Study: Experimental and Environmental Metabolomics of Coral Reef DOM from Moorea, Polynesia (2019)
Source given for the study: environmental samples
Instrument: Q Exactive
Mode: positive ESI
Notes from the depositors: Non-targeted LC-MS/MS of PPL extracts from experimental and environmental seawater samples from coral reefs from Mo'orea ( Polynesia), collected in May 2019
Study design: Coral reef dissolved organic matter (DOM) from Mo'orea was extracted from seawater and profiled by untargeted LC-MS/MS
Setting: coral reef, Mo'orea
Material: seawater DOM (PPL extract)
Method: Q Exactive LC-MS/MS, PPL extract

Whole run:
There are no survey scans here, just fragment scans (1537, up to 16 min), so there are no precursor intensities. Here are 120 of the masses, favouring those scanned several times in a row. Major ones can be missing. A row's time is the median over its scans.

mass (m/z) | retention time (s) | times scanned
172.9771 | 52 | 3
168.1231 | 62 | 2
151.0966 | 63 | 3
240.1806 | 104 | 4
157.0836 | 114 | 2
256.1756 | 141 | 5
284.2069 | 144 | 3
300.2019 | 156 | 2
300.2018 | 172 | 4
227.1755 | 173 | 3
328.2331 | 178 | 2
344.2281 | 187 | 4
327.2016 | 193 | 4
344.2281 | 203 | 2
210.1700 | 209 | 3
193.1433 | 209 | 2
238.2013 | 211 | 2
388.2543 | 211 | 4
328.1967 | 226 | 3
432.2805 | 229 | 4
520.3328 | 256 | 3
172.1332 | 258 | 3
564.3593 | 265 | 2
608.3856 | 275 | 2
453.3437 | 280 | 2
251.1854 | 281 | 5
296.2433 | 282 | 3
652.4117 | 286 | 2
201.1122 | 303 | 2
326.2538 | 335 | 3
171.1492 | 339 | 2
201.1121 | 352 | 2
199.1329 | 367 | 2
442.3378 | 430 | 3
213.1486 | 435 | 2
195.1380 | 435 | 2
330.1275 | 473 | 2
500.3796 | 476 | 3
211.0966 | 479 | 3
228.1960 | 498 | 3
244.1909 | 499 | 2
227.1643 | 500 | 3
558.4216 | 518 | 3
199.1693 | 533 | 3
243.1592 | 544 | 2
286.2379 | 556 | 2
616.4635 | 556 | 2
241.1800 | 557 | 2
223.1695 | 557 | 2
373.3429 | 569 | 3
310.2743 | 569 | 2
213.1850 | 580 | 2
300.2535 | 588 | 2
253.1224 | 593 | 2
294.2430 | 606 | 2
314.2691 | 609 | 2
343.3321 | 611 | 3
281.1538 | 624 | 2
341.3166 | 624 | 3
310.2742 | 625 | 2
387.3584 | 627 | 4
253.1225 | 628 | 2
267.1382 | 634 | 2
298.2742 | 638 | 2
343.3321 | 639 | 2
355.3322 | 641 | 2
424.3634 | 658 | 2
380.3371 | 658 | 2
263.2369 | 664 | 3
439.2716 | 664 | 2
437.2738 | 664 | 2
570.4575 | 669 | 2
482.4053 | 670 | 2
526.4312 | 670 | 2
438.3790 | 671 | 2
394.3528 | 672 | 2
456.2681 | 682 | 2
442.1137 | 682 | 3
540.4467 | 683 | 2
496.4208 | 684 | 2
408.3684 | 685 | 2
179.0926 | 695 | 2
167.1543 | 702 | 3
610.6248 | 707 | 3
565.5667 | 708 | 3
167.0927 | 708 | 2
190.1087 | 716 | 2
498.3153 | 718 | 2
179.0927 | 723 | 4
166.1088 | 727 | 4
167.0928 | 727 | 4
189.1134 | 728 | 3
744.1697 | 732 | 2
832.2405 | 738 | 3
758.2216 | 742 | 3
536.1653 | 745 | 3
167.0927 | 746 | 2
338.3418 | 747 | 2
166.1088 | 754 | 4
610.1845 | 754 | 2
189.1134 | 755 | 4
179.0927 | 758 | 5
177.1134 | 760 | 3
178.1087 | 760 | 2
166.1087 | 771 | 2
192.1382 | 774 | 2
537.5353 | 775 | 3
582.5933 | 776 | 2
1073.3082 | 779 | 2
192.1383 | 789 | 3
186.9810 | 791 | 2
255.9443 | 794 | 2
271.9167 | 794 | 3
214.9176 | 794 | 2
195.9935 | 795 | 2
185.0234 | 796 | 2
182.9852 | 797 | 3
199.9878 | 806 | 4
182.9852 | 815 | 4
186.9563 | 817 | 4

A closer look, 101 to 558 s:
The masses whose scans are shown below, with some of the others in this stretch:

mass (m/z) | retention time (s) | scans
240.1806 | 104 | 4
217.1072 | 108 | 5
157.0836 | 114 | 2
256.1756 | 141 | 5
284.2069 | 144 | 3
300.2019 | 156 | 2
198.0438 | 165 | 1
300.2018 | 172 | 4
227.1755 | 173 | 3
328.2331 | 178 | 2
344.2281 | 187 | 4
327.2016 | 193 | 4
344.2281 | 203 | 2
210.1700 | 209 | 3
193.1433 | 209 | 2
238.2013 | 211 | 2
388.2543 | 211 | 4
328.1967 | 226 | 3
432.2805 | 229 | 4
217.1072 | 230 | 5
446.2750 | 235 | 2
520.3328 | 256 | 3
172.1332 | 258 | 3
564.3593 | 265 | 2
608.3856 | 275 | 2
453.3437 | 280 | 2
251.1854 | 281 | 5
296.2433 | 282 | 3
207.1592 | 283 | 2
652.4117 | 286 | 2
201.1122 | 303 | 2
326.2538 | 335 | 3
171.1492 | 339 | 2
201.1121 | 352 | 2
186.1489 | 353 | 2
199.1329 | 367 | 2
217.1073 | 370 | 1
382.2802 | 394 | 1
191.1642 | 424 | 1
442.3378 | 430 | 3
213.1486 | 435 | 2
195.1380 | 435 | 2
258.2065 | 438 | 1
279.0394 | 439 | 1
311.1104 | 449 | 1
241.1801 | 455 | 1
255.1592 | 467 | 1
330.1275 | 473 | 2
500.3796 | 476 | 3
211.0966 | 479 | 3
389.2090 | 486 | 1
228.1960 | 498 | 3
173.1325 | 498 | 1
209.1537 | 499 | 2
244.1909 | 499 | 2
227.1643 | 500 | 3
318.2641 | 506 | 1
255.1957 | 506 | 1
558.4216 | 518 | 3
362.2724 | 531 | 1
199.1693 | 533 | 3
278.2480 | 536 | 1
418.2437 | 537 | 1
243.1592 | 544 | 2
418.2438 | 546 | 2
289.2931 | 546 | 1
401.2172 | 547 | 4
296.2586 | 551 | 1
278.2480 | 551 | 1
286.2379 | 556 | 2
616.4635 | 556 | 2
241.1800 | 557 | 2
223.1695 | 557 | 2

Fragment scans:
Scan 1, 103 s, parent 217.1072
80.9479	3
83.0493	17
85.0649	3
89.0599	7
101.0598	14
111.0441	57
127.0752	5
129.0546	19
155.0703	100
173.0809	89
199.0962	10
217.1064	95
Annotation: Tentatively Lactone G (AA-DEG), O=C1CCCCC(=O)OCCOCCO1 or a related isomer (C10H16O5, [M+H]+).
Candidates for C10H16O5 [M+H]+, with the chance of each: Lactone G (AA-DEG), O=C1CCCCC(=O)OCCOCCO1 (45%); something else (55%)
Peak assignments: 83.0493: C5H7O+; 89.0599: C4H9O2+; 101.0598: C5H9O2+; 111.0441: C6H7O2+; 127.0752: C7H11O2+; 129.0546: C6H9O3+; 155.0703: C8H11O3+; 173.0809: C8H13O4+; 199.0962: C10H15O4+; 217.1064: C10H17O5+ (precursor)

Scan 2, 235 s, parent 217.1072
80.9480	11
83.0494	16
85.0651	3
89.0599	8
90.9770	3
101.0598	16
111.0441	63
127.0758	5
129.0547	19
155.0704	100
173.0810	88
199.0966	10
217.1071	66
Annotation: Tentatively Lactone G (AA-DEG), O=C1CCCCC(=O)OCCOCCO1 or a related isomer (C10H16O5, [M+H]+).
Candidates for C10H16O5 [M+H]+, with the chance of each: Lactone G (AA-DEG), O=C1CCCCC(=O)OCCOCCO1 (44%); something else (56%)
Peak assignments: 83.0494: C5H7O+; 89.0599: C4H9O2+; 101.0598: C5H9O2+; 111.0441: C6H7O2+; 127.0758: C7H11O2+; 129.0547: C6H9O3+; 155.0704: C8H11O3+; 173.0810: C8H13O4+; 199.0966: C10H15O4+; 217.1071: C10H17O5+ (precursor)

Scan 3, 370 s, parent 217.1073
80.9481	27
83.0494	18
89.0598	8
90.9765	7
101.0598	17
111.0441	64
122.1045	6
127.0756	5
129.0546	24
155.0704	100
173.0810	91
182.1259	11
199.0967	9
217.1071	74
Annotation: Ion C10H17O5+, likely [M+H]+ of C10H16O5; structure open.
Candidates, with the chance of each: Lactone G (AA-DEG), O=C1CCCCC(=O)OCCOCCO1 as [M+H]+ (29%); bis(2-hydroxyethyl) hexanedioate, O=C(CCCCC(=O)OCCO)OCCO as [M+H-H2O]+ (5%); something else (66%)
Peak assignments: 83.0494: C5H7O+; 89.0598: C4H9O2+; 101.0598: C5H9O2+; 111.0441: C6H7O2+; 127.0756: C7H11O2+; 129.0546: C6H9O3+; 155.0704: C8H11O3+; 173.0810: C8H13O4+; 199.0967: C10H15O4+; 217.1071: C10H17O5+ (precursor)

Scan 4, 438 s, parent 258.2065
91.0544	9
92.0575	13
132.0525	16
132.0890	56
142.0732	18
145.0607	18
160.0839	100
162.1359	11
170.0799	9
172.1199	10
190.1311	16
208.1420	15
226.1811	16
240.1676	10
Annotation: Ion formula probably C14H28NO3+. Some main peaks are unassigned, so the spectrum may be mixed.

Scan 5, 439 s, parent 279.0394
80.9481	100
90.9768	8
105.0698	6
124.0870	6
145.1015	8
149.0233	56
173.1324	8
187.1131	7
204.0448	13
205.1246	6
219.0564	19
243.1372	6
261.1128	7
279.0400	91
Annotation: By mass alone: 124.0870 C6H10N3+. No formula scored well. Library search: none.

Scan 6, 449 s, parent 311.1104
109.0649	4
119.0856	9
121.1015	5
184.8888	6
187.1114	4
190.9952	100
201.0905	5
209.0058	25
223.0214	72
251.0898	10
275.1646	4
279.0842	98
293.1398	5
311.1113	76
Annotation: Precursor loses CH4O to 279.0842, C2H4O2 to 251.0898. By mass alone: 119.0856 C9H11+. No formula scored well. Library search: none.

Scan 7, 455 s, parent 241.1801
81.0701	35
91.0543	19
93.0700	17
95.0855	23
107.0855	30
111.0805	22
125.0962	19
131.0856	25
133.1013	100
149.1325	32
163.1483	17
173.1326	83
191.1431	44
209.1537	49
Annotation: Ion formula C14H25O3+; adduct and structure open.
Peak assignments: 81.0701: C6H9+; 91.0543: C7H7+; 93.0700: C7H9+; 95.0855: C7H11+; 107.0855: C8H11+; 111.0805: C7H11O+; 125.0962: C8H13O+; 131.0856: C10H11+; 149.1325: C11H17+; 163.1483: C12H19+; 173.1326: C13H17+; 191.1431: C13H19O+; 209.1537: C13H21O2+

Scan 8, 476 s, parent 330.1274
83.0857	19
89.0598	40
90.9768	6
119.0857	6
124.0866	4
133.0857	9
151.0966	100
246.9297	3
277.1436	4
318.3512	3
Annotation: By mass alone: 119.0857 C9H11+, 89.0598 C4H9O2+, 83.0857 C6H11+. No formula scored well. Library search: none.

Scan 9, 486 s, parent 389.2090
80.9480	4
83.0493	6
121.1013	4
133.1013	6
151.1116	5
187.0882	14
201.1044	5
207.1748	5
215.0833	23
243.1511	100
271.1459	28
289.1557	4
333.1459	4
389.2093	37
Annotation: Precursor loses C6H10O4 to 243.1511. By mass alone: 133.1013 C10H13+, 83.0493 C5H7O+. Ranked ion formulas (unconfirmed): C19H34O6P+, score 0.32. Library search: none.

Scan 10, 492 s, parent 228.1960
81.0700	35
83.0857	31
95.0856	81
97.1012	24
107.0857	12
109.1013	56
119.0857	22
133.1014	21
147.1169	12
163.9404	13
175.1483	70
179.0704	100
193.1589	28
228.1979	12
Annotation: Ion formula C13H26NO2+; adduct and structure open. Class: Fatty Acyls.
Peak assignments: 81.0700: C6H9+; 83.0857: C6H11+; 95.0856: C7H11+; 97.1012: C7H13+; 107.0857: C8H11+; 109.1013: C8H13+; 119.0857: C9H11+; 133.1014: C10H13+; 147.1169: C11H15+; 175.1483: C13H19+; 193.1589: C13H21O+; 228.1979: C13H26NO2+ (precursor)

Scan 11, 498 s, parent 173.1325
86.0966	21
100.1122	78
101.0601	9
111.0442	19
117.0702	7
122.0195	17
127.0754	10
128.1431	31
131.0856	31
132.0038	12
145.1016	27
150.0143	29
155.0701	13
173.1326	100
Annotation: Precursor loses C2H4 to 145.1016, C3H6 to 131.0856. By mass alone: 145.1016 C11H13+, 131.0856 C10H11+, 117.0702 C9H9+. No formula scored well. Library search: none.

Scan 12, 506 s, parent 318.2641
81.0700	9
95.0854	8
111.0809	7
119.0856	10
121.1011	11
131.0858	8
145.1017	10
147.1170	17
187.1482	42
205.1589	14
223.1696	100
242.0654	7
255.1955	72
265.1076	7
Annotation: Ion C17H36NO4+, likely [M+NH4]+ of C17H32O4; structure open. Class: Fatty Acyls.
Peak assignments: 81.0700: C6H9+; 95.0854: C7H11+; 111.0809: C7H11O+; 119.0856: C9H11+; 121.1011: C9H13+; 131.0858: C10H11+; 145.1017: C11H13+; 147.1170: C11H15+; 187.1482: C14H19+; 205.1589: C14H21O+; 223.1696: C14H23O2+; 255.1955: C15H27O3+

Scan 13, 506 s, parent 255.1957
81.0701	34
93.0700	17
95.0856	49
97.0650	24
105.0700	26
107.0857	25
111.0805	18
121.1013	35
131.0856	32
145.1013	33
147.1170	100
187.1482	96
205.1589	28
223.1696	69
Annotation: Ion formula C15H27O3+; adduct and structure open.
Peak assignments: 81.0701: C6H9+; 93.0700: C7H9+; 95.0856: C7H11+; 97.0650: C6H9O+; 105.0700: C8H9+; 107.0857: C8H11+; 111.0805: C7H11O+; 121.1013: C9H13+; 131.0856: C10H11+; 187.1482: C14H19+; 205.1589: C14H21O+; 223.1696: C14H23O2+

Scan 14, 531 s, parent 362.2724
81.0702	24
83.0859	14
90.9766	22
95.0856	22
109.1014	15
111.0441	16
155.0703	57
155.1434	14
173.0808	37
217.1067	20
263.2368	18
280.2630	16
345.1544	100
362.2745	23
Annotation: By mass alone: 155.1434 C10H19O+, 109.1014 C8H13+, 95.0856 C7H11+, 83.0859 C6H11+, 81.0702 C6H9+. No formula scored well. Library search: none.

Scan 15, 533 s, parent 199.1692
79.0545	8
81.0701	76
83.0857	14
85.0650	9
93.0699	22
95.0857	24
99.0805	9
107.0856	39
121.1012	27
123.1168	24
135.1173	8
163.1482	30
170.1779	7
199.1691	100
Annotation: Ion formula C12H23O2+; adduct and structure open.
Peak assignments: 79.0545: C6H7+; 81.0701: C6H9+; 83.0857: C6H11+; 85.0650: C5H9O+; 93.0699: C7H9+; 95.0857: C7H11+; 99.0805: C6H11O+; 107.0856: C8H11+; 121.1012: C9H13+; 123.1168: C9H15+; 135.1173: C10H15+; 163.1482: C12H19+; 199.1691: C12H23O2+ (precursor)

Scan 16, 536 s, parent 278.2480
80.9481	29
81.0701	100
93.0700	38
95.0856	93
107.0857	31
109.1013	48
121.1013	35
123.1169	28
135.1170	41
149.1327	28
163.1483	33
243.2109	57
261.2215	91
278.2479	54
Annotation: Ion formula C18H32NO+; adduct and structure open.
Peak assignments: 81.0701: C6H9+; 93.0700: C7H9+; 95.0856: C7H11+; 107.0857: C8H11+; 109.1013: C8H13+; 121.1013: C9H13+; 123.1169: C9H15+; 135.1170: C10H15+; 149.1327: C11H17+; 163.1483: C12H19+; 243.2109: C18H27+; 261.2215: C18H29O+; 278.2479: C18H32NO+ (precursor)

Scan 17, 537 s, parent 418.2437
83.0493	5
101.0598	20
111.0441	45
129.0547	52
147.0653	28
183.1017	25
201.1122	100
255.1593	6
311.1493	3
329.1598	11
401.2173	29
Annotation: Tentative: (AA-BD)2 cylic (C20H32O8, [M+NH4]+), O=C1CCCCC(=O)OCCCCOC(=O)CCCCC(=O)OCCCCO1, or a close isomer.
Peak assignments: 83.0493: C5H7O+; 101.0598: C5H9O2+; 111.0441: C6H7O2+; 129.0547: C6H9O3+; 147.0653: C6H11O4+; 183.1017: C10H15O3+; 201.1122: C10H17O4+; 255.1593: C14H23O4+; 401.2173: C20H33O8+

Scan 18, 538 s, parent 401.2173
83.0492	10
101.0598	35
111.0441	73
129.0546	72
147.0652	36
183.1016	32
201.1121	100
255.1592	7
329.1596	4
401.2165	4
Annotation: Ion formula C20H33O8+; adduct and structure open. Class: Carboxylic acids and derivatives.
Peak assignments: 83.0492: C5H7O+; 101.0598: C5H9O2+; 111.0441: C6H7O2+; 129.0546: C6H9O3+; 147.0652: C6H11O4+; 183.1016: C10H15O3+; 201.1121: C10H17O4+; 255.1592: C14H23O4+; 329.1596: C16H25O7+; 401.2165: C20H33O8+ (precursor)

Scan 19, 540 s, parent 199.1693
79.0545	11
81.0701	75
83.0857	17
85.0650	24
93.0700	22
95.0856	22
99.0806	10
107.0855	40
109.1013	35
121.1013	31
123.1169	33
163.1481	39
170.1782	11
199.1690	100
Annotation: Ion formula C12H23O2+; adduct and structure open.
Peak assignments: 79.0545: C6H7+; 81.0701: C6H9+; 83.0857: C6H11+; 85.0650: C5H9O+; 93.0700: C7H9+; 95.0856: C7H11+; 99.0806: C6H11O+; 107.0855: C8H11+; 109.1013: C8H13+; 121.1013: C9H13+; 123.1169: C9H15+; 163.1481: C12H19+; 199.1690: C12H23O2+ (precursor)

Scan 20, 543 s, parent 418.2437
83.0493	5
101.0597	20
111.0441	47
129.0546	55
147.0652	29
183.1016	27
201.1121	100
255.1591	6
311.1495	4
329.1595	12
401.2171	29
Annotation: Tentative: (AA-BD)2 cylic (C20H32O8, [M+NH4]+), O1CCCCOC(=O)CCCCC(=O)OCCCCOC(=O)CCCCC1=O, or a close isomer.
Peak assignments: 83.0493: C5H7O+; 101.0597: C5H9O2+; 111.0441: C6H7O2+; 129.0546: C6H9O3+; 147.0652: C6H11O4+; 183.1016: C10H15O3+; 201.1121: C10H17O4+; 255.1591: C14H23O4+; 401.2171: C20H33O8+

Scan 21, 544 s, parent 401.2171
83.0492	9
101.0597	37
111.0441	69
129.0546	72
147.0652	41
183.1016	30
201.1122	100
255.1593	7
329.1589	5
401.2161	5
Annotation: Ion formula C20H33O8+; adduct and structure open. Class: Carboxylic acids and derivatives.
Peak assignments: 83.0492: C5H7O+; 101.0597: C5H9O2+; 111.0441: C6H7O2+; 129.0546: C6H9O3+; 147.0652: C6H11O4+; 183.1016: C10H15O3+; 201.1122: C10H17O4+; 255.1593: C14H23O4+; 329.1589: C16H25O7+; 401.2161: C20H33O8+ (precursor)

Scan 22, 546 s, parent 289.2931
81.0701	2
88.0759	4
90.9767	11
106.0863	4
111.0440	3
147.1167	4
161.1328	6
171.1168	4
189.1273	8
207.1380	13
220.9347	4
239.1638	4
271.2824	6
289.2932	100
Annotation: Precursor loses H2O to 271.2824. By mass alone: 88.0759 C4H10NO+, 81.0701 C6H9+. No formula scored well. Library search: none.

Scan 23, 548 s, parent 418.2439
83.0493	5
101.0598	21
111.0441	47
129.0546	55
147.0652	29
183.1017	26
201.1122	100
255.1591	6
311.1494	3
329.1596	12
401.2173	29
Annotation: Level 3: C20H32O8 | [M+NH4]+ | (AA-BD)2 cylic or isomer | O=C1CCCCC(=O)OCCCCOC(=O)CCCCC(=O)OCCCCO1.
Peak assignments: 83.0493: C5H7O+; 101.0598: C5H9O2+; 111.0441: C6H7O2+; 129.0546: C6H9O3+; 147.0652: C6H11O4+; 183.1017: C10H15O3+; 201.1122: C10H17O4+; 255.1591: C14H23O4+; 401.2173: C20H33O8+

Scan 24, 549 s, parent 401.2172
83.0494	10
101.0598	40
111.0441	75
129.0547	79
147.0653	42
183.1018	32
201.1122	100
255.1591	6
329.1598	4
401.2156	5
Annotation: Ion formula C20H33O8+; adduct and structure open. Class: Carboxylic acids and derivatives.
Peak assignments: 83.0494: C5H7O+; 101.0598: C5H9O2+; 111.0441: C6H7O2+; 129.0547: C6H9O3+; 147.0653: C6H11O4+; 183.1018: C10H15O3+; 201.1122: C10H17O4+; 255.1591: C14H23O4+; 329.1598: C16H25O7+; 401.2156: C20H33O8+ (precursor)

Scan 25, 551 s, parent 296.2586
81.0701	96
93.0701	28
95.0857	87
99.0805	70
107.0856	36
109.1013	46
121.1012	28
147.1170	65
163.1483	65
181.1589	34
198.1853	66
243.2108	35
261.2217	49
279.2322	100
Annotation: Ion formula C18H34NO2+; adduct and structure open.
Peak assignments: 81.0701: C6H9+; 93.0701: C7H9+; 95.0857: C7H11+; 99.0805: C6H11O+; 107.0856: C8H11+; 109.1013: C8H13+; 121.1012: C9H13+; 147.1170: C11H15+; 163.1483: C12H19+; 181.1589: C12H21O+; 198.1853: C12H24NO+; 243.2108: C18H27+; 261.2217: C18H29O+; 279.2322: C18H31O2+

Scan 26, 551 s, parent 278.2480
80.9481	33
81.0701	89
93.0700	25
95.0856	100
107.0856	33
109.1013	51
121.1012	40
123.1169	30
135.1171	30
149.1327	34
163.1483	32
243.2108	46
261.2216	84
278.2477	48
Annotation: Ion formula C18H32NO+; adduct and structure open.
Peak assignments: 81.0701: C6H9+; 93.0700: C7H9+; 95.0856: C7H11+; 107.0856: C8H11+; 109.1013: C8H13+; 121.1012: C9H13+; 123.1169: C9H15+; 135.1171: C10H15+; 149.1327: C11H17+; 163.1483: C12H19+; 243.2108: C18H27+; 261.2216: C18H29O+; 278.2477: C18H32NO+ (precursor)

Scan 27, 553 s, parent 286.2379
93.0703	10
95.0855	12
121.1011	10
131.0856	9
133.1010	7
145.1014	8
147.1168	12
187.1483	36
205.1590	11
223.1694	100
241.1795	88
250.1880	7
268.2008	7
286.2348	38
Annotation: Ion formula C16H32NO3+; adduct and structure open.
Peak assignments: 93.0703: C7H9+; 95.0855: C7H11+; 121.1011: C9H13+; 131.0856: C10H11+; 133.1010: C10H13+; 145.1014: C11H13+; 147.1168: C11H15+; 187.1483: C14H19+; 205.1590: C14H21O+; 223.1694: C14H23O2+; 241.1795: C14H25O3+; 286.2348: C16H32NO3+ (precursor)

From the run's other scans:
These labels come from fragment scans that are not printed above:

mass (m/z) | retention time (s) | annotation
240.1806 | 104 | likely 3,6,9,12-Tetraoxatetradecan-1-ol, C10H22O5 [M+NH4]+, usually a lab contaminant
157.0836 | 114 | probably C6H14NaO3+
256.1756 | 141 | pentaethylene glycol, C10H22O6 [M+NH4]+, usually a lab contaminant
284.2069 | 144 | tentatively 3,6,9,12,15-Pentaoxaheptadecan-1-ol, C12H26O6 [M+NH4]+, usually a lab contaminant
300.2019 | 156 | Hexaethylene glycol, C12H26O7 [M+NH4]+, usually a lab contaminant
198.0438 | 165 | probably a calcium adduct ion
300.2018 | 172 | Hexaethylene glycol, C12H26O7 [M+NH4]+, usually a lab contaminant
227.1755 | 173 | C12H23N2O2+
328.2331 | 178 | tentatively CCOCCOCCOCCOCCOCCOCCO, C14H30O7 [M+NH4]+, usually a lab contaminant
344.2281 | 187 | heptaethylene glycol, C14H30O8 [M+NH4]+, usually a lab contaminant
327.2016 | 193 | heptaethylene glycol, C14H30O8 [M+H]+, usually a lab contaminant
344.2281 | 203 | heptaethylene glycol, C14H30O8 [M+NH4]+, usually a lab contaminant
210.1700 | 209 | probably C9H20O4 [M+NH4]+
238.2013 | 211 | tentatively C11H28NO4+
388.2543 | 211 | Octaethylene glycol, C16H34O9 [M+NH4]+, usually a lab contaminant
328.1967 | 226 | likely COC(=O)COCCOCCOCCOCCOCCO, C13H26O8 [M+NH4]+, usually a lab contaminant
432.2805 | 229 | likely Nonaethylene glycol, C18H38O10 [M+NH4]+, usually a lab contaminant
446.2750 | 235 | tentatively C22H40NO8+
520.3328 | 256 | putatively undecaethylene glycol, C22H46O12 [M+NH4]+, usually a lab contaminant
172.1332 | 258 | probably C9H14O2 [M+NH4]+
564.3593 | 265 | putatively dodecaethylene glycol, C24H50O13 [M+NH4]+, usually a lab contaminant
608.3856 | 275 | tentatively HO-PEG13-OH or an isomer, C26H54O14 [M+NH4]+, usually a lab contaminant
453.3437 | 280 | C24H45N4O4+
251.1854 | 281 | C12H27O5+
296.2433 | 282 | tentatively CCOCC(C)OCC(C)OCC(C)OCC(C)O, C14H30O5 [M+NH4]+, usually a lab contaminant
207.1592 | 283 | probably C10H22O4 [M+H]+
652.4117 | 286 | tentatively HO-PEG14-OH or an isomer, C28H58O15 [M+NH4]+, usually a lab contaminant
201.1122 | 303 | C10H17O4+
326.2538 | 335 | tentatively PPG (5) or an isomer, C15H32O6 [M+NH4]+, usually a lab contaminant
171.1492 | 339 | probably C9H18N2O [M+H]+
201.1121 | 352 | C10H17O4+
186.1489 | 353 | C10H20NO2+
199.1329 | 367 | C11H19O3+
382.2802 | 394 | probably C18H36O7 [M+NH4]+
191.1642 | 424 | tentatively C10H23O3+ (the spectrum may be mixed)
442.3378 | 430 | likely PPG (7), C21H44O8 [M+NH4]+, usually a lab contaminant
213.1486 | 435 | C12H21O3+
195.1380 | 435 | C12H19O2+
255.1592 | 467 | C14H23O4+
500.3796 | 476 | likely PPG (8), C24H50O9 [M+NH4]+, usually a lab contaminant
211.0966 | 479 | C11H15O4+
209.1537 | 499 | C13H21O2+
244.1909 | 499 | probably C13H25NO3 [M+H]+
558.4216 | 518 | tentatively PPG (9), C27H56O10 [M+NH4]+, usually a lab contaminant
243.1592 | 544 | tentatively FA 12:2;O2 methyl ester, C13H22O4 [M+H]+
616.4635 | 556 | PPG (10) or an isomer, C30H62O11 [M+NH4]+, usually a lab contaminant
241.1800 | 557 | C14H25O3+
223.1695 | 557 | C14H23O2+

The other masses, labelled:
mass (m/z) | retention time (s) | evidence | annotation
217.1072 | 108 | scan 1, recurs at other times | tentatively Lactone G (AA-DEG) or an isomer, C10H16O5 [M+H]+, usually a lab contaminant (perhaps background, or a peak's tail)
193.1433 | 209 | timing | probably [M+H]+ of the molecule that gives 210.1700 (C9H20O4)
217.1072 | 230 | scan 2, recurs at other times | tentatively Lactone G (AA-DEG) or an isomer, C10H16O5 [M+H]+, usually a lab contaminant (perhaps background, or a peak's tail)
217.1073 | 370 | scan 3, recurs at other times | probably C10H16O5 [M+H]+ (perhaps background, or a peak's tail)
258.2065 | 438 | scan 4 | tentatively C14H28NO3+ (the spectrum may be mixed)
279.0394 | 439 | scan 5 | unassigned
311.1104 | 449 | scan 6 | unassigned
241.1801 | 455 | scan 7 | C14H25O3+
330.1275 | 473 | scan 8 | unassigned
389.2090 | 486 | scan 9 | unassigned
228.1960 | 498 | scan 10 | C13H26NO2+
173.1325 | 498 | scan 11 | unassigned
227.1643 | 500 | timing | probably [M+H-NH3]+ of the molecule that gives 244.1909 (C13H25NO3)
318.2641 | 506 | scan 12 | probably C17H32O4 [M+NH4]+
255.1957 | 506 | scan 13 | C15H27O3+
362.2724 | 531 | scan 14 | unassigned
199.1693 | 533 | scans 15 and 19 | C12H23O2+
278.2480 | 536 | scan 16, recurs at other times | C18H32NO+ (perhaps background, or a peak's tail)
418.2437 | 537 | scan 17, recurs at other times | tentatively (AA-BD)2 cylic or an isomer, C20H32O8 [M+NH4]+, usually a lab contaminant (perhaps background, or a peak's tail)
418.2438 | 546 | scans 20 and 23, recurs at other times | tentatively (AA-BD)2 cylic or an isomer, C20H32O8 [M+NH4]+, usually a lab contaminant (perhaps background, or a peak's tail)
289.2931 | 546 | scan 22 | unassigned
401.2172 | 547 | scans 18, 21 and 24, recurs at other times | C20H33O8+ (perhaps background, or a peak's tail)
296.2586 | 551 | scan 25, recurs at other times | C18H34NO2+ (perhaps background, or a peak's tail)
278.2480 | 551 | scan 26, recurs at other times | C18H32NO+ (perhaps background, or a peak's tail)
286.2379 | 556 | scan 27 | C16H32NO3+

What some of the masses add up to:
- At 209 s, 2 masses probably come from one molecule, C9H20O4: 210.1700 [M+NH4]+ and 193.1433 [M+H]+.
- At 499 s, 2 masses probably come from one molecule, C13H25NO3: 244.1909 [M+H]+ and 227.1643 [M+H-NH3]+.